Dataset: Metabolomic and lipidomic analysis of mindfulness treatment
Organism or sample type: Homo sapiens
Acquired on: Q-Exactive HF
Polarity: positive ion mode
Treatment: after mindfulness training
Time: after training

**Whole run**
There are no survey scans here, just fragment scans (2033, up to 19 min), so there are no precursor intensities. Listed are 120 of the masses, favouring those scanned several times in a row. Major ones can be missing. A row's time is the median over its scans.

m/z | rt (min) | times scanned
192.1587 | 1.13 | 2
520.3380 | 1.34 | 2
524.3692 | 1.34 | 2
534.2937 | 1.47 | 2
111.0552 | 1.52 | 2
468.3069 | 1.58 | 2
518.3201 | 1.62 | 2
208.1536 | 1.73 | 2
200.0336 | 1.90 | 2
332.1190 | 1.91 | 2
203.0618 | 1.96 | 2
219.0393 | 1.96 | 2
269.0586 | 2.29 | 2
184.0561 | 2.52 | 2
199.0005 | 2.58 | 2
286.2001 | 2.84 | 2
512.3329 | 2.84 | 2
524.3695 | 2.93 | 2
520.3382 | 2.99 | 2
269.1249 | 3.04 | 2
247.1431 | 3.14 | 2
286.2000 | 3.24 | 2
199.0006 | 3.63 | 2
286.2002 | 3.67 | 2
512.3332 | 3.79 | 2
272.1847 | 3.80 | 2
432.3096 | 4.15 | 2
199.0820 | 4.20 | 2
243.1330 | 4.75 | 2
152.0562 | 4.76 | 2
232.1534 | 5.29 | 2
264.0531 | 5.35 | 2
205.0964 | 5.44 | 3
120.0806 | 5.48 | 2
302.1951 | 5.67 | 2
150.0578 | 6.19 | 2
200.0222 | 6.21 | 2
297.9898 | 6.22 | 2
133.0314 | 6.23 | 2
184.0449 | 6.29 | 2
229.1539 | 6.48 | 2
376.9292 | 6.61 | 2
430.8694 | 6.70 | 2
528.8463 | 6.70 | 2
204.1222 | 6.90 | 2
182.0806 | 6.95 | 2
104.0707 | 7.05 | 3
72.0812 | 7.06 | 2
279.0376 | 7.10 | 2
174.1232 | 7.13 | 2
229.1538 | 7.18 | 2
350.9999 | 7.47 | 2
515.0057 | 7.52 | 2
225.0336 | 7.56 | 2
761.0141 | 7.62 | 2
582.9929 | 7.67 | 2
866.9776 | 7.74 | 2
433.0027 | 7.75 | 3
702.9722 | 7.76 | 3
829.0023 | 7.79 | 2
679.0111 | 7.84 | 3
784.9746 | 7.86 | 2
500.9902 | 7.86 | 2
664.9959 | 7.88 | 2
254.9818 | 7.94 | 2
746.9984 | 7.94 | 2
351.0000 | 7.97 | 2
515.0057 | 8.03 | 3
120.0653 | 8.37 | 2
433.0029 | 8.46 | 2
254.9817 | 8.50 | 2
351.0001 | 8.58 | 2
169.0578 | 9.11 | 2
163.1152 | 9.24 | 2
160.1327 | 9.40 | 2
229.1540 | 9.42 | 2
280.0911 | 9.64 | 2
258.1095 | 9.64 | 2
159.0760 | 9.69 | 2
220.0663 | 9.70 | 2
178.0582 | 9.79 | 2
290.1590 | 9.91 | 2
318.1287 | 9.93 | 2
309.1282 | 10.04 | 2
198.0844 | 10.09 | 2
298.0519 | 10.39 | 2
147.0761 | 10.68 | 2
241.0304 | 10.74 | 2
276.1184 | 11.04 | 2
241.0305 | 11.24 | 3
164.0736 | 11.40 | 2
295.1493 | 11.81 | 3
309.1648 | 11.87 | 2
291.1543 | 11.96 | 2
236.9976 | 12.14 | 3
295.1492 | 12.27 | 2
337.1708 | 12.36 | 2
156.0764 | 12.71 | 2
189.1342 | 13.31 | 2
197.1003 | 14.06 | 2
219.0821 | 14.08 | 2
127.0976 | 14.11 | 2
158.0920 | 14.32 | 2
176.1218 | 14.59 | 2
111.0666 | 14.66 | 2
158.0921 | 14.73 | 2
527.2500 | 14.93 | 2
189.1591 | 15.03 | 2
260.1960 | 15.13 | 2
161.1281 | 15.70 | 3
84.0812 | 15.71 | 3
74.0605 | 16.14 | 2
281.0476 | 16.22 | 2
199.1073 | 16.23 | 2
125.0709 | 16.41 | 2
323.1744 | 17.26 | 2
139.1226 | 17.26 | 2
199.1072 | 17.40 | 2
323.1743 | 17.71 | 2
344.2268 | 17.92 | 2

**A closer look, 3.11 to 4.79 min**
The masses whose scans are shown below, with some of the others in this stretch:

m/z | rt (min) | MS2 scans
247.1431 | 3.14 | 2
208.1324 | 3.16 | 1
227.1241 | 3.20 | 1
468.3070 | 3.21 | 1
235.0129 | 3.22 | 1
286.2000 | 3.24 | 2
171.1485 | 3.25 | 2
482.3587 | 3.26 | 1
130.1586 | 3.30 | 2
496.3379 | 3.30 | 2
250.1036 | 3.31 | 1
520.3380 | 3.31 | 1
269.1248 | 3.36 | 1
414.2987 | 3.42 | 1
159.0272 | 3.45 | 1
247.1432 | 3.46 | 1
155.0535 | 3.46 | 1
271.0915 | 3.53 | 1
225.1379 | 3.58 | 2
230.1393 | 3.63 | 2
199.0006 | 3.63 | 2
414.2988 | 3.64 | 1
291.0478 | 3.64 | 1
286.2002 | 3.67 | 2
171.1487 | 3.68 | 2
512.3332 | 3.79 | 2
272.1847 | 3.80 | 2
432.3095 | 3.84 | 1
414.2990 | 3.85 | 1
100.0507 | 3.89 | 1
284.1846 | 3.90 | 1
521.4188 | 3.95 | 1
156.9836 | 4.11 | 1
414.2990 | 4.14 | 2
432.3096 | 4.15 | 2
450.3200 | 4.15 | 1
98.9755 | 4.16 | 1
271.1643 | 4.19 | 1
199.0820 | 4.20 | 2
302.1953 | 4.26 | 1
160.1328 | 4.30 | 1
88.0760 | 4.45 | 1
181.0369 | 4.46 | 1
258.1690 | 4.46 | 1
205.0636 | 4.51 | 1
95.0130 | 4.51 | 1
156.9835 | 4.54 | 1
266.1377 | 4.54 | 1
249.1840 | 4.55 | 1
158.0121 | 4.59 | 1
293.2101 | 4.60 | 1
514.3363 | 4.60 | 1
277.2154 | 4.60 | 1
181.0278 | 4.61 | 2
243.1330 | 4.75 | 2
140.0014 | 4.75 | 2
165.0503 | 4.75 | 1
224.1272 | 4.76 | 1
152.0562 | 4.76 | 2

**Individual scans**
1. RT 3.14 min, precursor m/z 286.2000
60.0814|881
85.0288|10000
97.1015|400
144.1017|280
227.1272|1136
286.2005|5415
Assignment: The ion is C15H28NO4+. (p = 1.00).
Assigned peaks: 286.2005 precursor | 227.1272 C12H19O4+ | 97.1015 C7H13+ | 85.0288 C4H5O2+ | 60.0814 C3H10N+

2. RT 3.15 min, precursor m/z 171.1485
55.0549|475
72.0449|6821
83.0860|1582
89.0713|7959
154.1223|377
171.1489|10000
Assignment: C9H19N2O+; most likely C9H18N2O as [M+H]+. No structure assigned. (p = 0.90).
Possible structures for C9H18N2O [M+H]+ (probability): 3-Cyclohexyl-1,1-dimethylurea, CN(C)C(=O)NC1CCCCC1 28% | something else 72%
Assigned peaks: 171.1489 precursor | 154.1223 C9H16NO+ | 89.0713 C3H9N2O+ | 83.0860 C6H11+ | 72.0449 C3H6NO+ | 55.0549 C4H7+

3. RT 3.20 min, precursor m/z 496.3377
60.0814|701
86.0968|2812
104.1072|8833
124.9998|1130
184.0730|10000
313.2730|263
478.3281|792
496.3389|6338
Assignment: lysophosphatidylcholine; LPC 16:0; C24H50NO7P; [M+H]+.
Assigned peaks: 496.3389 precursor | 478.3281 C24H49NO6P+ | 184.0730 C5H15NO4P+ | 124.9998 C2H6O4P+ | 104.1072 C5H14NO+ | 86.0968 C5H12N+ | 60.0814 C3H10N+

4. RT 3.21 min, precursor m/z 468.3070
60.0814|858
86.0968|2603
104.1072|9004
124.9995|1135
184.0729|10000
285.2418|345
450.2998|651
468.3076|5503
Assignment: Level 3: LPC 14:0 | C22H46NO7P | [M+H]+. The spectrum gives chain length, not branching or attachment site.
Assigned peaks: 468.3076 precursor | 450.2998 C22H45NO6P+ | 184.0729 C5H15NO4P+ | 124.9995 C2H6O4P+ | 104.1072 C5H14NO+ | 86.0968 C5H12N+ | 60.0814 C3H10N+

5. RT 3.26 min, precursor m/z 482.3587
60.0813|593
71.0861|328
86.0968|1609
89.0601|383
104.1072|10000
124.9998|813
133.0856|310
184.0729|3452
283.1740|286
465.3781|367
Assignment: Lipid LPC O-16:0 (C24H52NO6P, [M+H]+), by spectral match. Branching and the place of the chain on the backbone are not determined.
Assigned peaks: 184.0729 C5H15NO4P+ | 124.9998 C2H6O4P+ | 104.1072 C5H14NO+ | 86.0968 C5H12N+ | 71.0861 C5H11+ | 60.0813 C3H10N+

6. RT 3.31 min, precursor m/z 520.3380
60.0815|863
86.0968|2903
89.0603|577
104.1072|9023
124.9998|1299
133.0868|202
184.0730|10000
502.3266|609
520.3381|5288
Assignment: Fragments are those of a lysophosphatidylcholine. Mass fits LPC 18:2, C26H50NO7P, as [M+H]+. The chain is known only by its carbons and double bonds.
Assigned peaks: 520.3381 precursor | 184.0730 C5H15NO4P+ | 124.9998 C2H6O4P+ | 104.1072 C5H14NO+ | 86.0968 C5H12N+ | 60.0815 C3H10N+

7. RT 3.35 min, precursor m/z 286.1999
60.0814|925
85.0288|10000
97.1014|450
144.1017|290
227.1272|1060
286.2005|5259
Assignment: The ion is C15H28NO4+. (p = 1.00).
Assigned peaks: 286.2005 precursor | 227.1272 C12H19O4+ | 97.1014 C7H13+ | 85.0288 C4H5O2+ | 60.0814 C3H10N+

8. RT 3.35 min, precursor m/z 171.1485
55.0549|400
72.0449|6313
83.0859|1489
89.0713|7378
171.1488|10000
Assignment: C9H19N2O+; most likely C9H18N2O as [M+H]+. No structure assigned. (p = 0.91).
Possible structures for C9H18N2O [M+H]+ (probability): 3-Cyclohexyl-1,1-dimethylurea, CN(C)C(=O)NC1CCCCC1 28% | something else 72%
Assigned peaks: 171.1488 precursor | 89.0713 C3H9N2O+ | 83.0859 C6H11+ | 72.0449 C3H6NO+ | 55.0549 C4H7+

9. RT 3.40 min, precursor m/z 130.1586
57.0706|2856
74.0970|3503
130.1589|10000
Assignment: The ion is C8H20N+. (p = 1.00).
Assigned peaks: 130.1589 precursor | 74.0970 C4H12N+ | 57.0706 C4H9+

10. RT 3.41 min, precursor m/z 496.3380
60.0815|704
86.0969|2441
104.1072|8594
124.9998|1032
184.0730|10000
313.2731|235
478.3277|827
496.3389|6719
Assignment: Fragments are those of a lysophosphatidylcholine. Mass fits LPC 16:0, C24H50NO7P, as [M+H]+. Branching and the place of the chain on the backbone are not determined.
Assigned peaks: 496.3389 precursor | 478.3277 C24H49NO6P+ | 184.0730 C5H15NO4P+ | 124.9998 C2H6O4P+ | 104.1072 C5H14NO+ | 86.0969 C5H12N+ | 60.0815 C3H10N+

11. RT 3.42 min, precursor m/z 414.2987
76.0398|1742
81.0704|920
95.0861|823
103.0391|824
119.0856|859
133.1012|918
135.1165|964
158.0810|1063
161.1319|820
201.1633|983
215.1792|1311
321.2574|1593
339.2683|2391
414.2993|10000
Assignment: The ion is C26H40NO3+. (p = 1.00). Likely class: Steroids and steroid derivatives.
Assigned peaks: 414.2993 precursor | 339.2683 C24H35O+ | 321.2574 C24H33+ | 215.1792 C16H23+ | 201.1633 C15H21+ | 161.1319 C12H17+ | 158.0810 C7H12NO3+ | 135.1165 C10H15+ | 133.1012 C10H13+ | 119.0856 C9H11+ | 103.0391 C4H7O3+ | 95.0861 C7H11+ | 81.0704 C6H9+ | 76.0398 C2H6NO2+

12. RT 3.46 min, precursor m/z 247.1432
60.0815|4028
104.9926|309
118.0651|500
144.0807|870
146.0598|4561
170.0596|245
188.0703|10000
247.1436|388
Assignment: Hypaphorine, C14H18N2O2, [M+H]+, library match (level 2). SMILES C[N+](C)(C)C(Cc1c[nH]c2ccccc12)C(=O)[O-].
Assigned peaks: 247.1436 precursor | 188.0703 C11H10NO2+ | 170.0596 C11H8NO+ | 146.0598 C9H8NO+ | 144.0807 C10H10N+ | 118.0651 C8H8N+ (piece *c1c[nH]c2ccccc12) | 60.0815 C3H10N+ protonated trimethylamine

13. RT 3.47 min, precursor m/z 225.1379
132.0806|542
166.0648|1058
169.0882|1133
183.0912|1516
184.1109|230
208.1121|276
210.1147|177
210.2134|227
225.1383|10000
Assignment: C15H17N2+; most likely C15H16N2 as [M+H]+. No structure assigned. (p = 0.89).
Assigned peaks: 225.1383 precursor | 210.1147 C14H14N2+• | 208.1121 C15H14N+ | 183.0912 C12H11N2+ | 169.0882 C12H11N+• | 166.0648 C12H8N+ | 132.0806 C9H10N+

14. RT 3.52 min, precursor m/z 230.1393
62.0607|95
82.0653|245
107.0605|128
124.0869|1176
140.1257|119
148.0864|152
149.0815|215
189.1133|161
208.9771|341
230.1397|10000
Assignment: The ion is C12H16N5+. (p = 0.99).
Assigned peaks: 230.1397 precursor | 189.1133 C10H13N4+ | 149.0815 C7H9N4+ | 148.0864 C8H10N3+ | 124.0869 C6H10N3+ | 107.0605 C6H7N2+ | 82.0653 C5H8N+

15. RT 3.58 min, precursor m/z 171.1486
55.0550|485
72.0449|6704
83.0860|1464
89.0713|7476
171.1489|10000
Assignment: C9H19N2O+; most likely C9H18N2O as [M+H]+. No structure assigned. (p = 0.91).
Possible structures for C9H18N2O [M+H]+ (probability): 3-Cyclohexyl-1,1-dimethylurea, CN(C)C(=O)NC1CCCCC1 28% | something else 72%
Assigned peaks: 171.1489 precursor | 89.0713 C3H9N2O+ | 83.0860 C6H11+ | 72.0449 C3H6NO+ | 55.0550 C4H7+

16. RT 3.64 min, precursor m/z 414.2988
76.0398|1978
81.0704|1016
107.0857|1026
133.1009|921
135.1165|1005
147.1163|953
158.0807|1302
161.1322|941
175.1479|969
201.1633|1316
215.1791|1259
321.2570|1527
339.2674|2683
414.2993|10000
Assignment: The ion is C26H40NO3+. (p = 1.00).
Assigned peaks: 414.2993 precursor | 339.2674 C24H35O+ | 321.2570 C24H33+ | 215.1791 C16H23+ | 201.1633 C15H21+ | 175.1479 C13H19+ | 161.1322 C12H17+ | 158.0807 C7H12NO3+ | 147.1163 C11H15+ | 135.1165 C10H15+ | 133.1009 C10H13+ | 107.0857 C8H11+ | 81.0704 C6H9+ | 76.0398 C2H6NO2+

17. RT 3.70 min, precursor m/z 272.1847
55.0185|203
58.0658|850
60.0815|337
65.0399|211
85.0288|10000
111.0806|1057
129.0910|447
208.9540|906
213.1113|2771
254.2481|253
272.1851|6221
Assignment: Level 3: CAR 7:1 | C14H25NO4 | [M+H]+.
Assigned peaks: 272.1851 precursor | 213.1113 C11H17O4+ | 129.0910 C7H13O2+ | 111.0806 C7H11O+ | 85.0288 C4H5O2+ | 58.0658 C3H8N+

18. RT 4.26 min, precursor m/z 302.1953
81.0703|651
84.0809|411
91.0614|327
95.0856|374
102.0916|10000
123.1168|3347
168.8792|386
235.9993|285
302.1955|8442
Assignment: C15H28NO5+; most likely C15H27NO5 as [M+H]+. No structure assigned. (p = 0.97).
Possible structures for C15H27NO5 [M+H]+ (probability): CC1(C)CC(OC(=O)CCC(=O)O)CC(C)(C)N1CCO 59% | CC1(C)CC(O)CC(C)(C)N1CCOC(=O)CCC(=O)O 5% | CCON1C(C)(C)CC(OC(=O)CCC(=O)O)CC1(C)C 4% | CC(O)N1C(C)(C)CC(OC(=O)CCC(=O)O)CC1(C)C 3% | something else 29%
Assigned peaks: 302.1955 precursor | 123.1168 C9H15+ | 102.0916 C5H12NO+ | 84.0809 C5H10N+ | 81.0703 C6H9+

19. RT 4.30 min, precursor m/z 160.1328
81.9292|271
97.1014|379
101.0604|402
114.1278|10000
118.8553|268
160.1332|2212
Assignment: The ion is C8H18NO2+. (p = 1.00). Likely class: Carboxylic acids and derivatives.
Assigned peaks: 160.1332 precursor | 114.1278 C7H16N+ | 101.0604 C5H9O2+

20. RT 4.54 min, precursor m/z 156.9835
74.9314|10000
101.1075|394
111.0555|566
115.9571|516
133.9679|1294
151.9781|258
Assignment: Reads as inorganic or metal-containing ion. (p = 0.80)

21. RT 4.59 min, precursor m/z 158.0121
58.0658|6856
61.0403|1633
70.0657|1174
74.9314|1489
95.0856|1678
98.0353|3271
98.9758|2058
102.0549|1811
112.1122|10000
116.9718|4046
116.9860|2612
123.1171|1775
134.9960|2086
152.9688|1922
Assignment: Reads as inorganic or metal-containing ion. A better scan would help confirm this. (p = 0.78)

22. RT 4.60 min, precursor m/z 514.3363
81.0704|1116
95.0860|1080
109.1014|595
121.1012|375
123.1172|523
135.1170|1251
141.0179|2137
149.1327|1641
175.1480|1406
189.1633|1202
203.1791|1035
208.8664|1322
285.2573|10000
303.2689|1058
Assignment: Tentatively Pregnanediol glucuronide, CC(O)C1CCC2C3CCC4CC(OC5OC(C(=O)O)C(O)C(O)C5O)CCC4(C)C3CCC12C or a related isomer (C27H44O8, [M+NH4]+). (p = 0.56). Likely class: Steroids and steroid derivatives.
Assigned peaks: 303.2689 C21H35O+ | 285.2573 C21H33+ | 203.1791 C15H23+ | 189.1633 C14H21+ | 175.1480 C13H19+ | 149.1327 C11H17+ | 141.0179 C6H5O4+ | 135.1170 C10H15+ | 123.1172 C9H15+ | 109.1014 C8H13+ | 95.0860 C7H11+ | 81.0704 C6H9+

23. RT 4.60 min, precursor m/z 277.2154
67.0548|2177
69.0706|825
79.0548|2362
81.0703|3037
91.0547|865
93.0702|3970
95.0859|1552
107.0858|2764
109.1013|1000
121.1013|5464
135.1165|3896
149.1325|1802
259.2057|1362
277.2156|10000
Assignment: The ion is C18H29O2+. (p = 1.00).
Assigned peaks: 277.2156 precursor | 259.2057 C18H27O+ | 149.1325 C11H17+ | 135.1165 C10H15+ | 121.1013 C9H13+ | 109.1013 C8H13+ | 107.0858 C8H11+ | 95.0859 C7H11+ | 93.0702 C7H9+ | 91.0547 C7H7+ | 81.0703 C6H9+ | 79.0548 C6H7+ | 69.0706 C5H9+ | 67.0548 C5H7+

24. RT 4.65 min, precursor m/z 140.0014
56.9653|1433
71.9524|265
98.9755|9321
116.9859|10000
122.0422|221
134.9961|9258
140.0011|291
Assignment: Reads as inorganic or metal-containing ion. (p = 0.80)

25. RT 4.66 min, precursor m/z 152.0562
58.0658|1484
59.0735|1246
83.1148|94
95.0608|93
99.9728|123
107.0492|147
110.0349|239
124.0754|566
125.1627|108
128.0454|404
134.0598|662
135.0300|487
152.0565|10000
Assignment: The ion is C5H6N5O+.

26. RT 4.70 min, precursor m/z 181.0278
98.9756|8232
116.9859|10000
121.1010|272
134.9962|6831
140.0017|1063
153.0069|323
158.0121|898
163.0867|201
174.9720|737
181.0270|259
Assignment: Likely calcium adduct ion: CaC6H9N2O2+. (p = 0.89)

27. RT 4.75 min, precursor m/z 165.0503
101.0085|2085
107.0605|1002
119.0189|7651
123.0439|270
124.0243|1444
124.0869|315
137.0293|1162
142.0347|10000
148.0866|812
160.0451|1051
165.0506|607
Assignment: Likely magnesium adduct ion: MgC6H9N2O2+. (p = 0.94)

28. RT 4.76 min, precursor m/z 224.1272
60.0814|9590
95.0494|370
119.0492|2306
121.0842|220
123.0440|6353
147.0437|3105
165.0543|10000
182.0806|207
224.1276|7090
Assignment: Likely tyrosine betaine, C[N+](C)(C)C(Cc1ccc(O)cc1)C(=O)O (C12H18NO3, [M]+). (p = 0.75).
Possible structures for C12H18NO3 [M]+ (probability): tyrosine betaine, C[N+](C)(C)C(Cc1ccc(O)cc1)C(=O)O 75% | something else 25%
Assigned peaks: 224.1276 precursor | 165.0543 C9H9O3+ (piece *C(Cc1ccc(O)cc1)C(=O)O) | 147.0437 C9H7O2+ | 123.0440 C7H7O2+ | 119.0492 C8H7O+ | 60.0814 C3H10N+ protonated trimethylamine

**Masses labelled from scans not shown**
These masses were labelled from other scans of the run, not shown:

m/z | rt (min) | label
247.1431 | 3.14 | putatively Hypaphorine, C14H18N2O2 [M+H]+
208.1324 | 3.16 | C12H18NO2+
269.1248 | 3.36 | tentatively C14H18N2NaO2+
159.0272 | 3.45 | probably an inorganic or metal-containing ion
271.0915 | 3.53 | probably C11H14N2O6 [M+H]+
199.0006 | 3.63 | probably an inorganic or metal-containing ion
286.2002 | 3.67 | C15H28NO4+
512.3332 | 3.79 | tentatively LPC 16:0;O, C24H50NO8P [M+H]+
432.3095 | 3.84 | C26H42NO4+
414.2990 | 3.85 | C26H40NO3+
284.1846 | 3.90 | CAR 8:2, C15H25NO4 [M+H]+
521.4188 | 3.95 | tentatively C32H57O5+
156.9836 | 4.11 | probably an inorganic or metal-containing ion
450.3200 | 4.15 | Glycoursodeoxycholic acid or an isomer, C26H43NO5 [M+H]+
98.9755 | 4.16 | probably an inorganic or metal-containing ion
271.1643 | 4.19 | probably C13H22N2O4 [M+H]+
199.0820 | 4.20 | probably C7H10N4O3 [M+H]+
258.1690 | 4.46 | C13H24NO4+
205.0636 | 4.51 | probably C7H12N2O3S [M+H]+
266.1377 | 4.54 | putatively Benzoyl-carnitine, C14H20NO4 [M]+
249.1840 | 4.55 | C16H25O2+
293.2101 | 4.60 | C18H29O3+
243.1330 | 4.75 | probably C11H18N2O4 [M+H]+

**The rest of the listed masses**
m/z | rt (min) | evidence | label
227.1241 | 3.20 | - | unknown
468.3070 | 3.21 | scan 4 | LPC 14:0, C22H46NO7P [M+H]+
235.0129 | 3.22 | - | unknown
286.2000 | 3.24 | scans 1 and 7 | C15H28NO4+
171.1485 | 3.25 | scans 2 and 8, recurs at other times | probably C9H18N2O [M+H]+ (perhaps background, or a peak's tail)
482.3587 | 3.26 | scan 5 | putatively LPC O-16:0, C24H52NO6P [M+H]+
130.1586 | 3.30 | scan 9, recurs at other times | C8H20N+ (perhaps background, or a peak's tail)
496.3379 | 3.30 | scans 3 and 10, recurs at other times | LPC 16:0, C24H50NO7P [M+H]+ (perhaps background, or a peak's tail)
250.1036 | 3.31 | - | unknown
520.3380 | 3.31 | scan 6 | LPC 18:2, C26H50NO7P [M+H]+
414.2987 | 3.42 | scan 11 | C26H40NO3+
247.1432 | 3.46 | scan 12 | putatively Hypaphorine, C14H18N2O2 [M+H]+
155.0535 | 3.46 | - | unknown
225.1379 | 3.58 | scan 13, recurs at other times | probably C15H16N2 [M+H]+ (perhaps background, or a peak's tail)
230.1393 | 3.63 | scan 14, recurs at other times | C12H16N5+ (perhaps background, or a peak's tail)
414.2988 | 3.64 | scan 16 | C26H40NO3+
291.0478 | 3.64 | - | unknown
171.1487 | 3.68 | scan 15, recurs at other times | probably C9H18N2O [M+H]+ (perhaps background, or a peak's tail)
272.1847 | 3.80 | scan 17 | CAR 7:1, C14H25NO4 [M+H]+
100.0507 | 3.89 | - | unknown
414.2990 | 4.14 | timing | probably [M+H-2H2O]+ of the molecule that gives 450.3200 (Glycoursodeoxycholic acid or an isomer)
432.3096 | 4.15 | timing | probably [M+H-H2O]+ of the molecule that gives 450.3200 (Glycoursodeoxycholic acid or an isomer)
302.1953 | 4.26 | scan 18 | probably C15H27NO5 [M+H]+
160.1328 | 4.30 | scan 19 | C8H18NO2+
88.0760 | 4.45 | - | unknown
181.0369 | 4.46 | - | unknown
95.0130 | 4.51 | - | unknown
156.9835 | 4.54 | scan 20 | probably an inorganic or metal-containing ion
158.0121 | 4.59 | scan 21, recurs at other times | probably an inorganic or metal-containing ion (perhaps background, or a peak's tail)
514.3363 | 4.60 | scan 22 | tentatively Pregnanediol glucuronide or an isomer, C27H44O8 [M+NH4]+
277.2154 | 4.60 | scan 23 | C18H29O2+
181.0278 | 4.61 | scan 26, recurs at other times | probably a calcium adduct ion (perhaps background, or a peak's tail)
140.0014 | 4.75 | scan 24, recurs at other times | probably an inorganic or metal-containing ion (perhaps background, or a peak's tail)
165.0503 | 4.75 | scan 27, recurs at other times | probably a magnesium adduct ion (perhaps background, or a peak's tail)
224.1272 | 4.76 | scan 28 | likely tyrosine betaine, C12H18NO3 [M]+
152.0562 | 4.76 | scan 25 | probably C5H6N5O+

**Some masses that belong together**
- At 4.15 min, 3 masses probably come from one molecule, Glycoursodeoxycholic acid or an isomer (C26H43NO5): 450.3200 [M+H]+, 432.3096 [M+H-H2O]+ and 414.2990 [M+H-2H2O]+.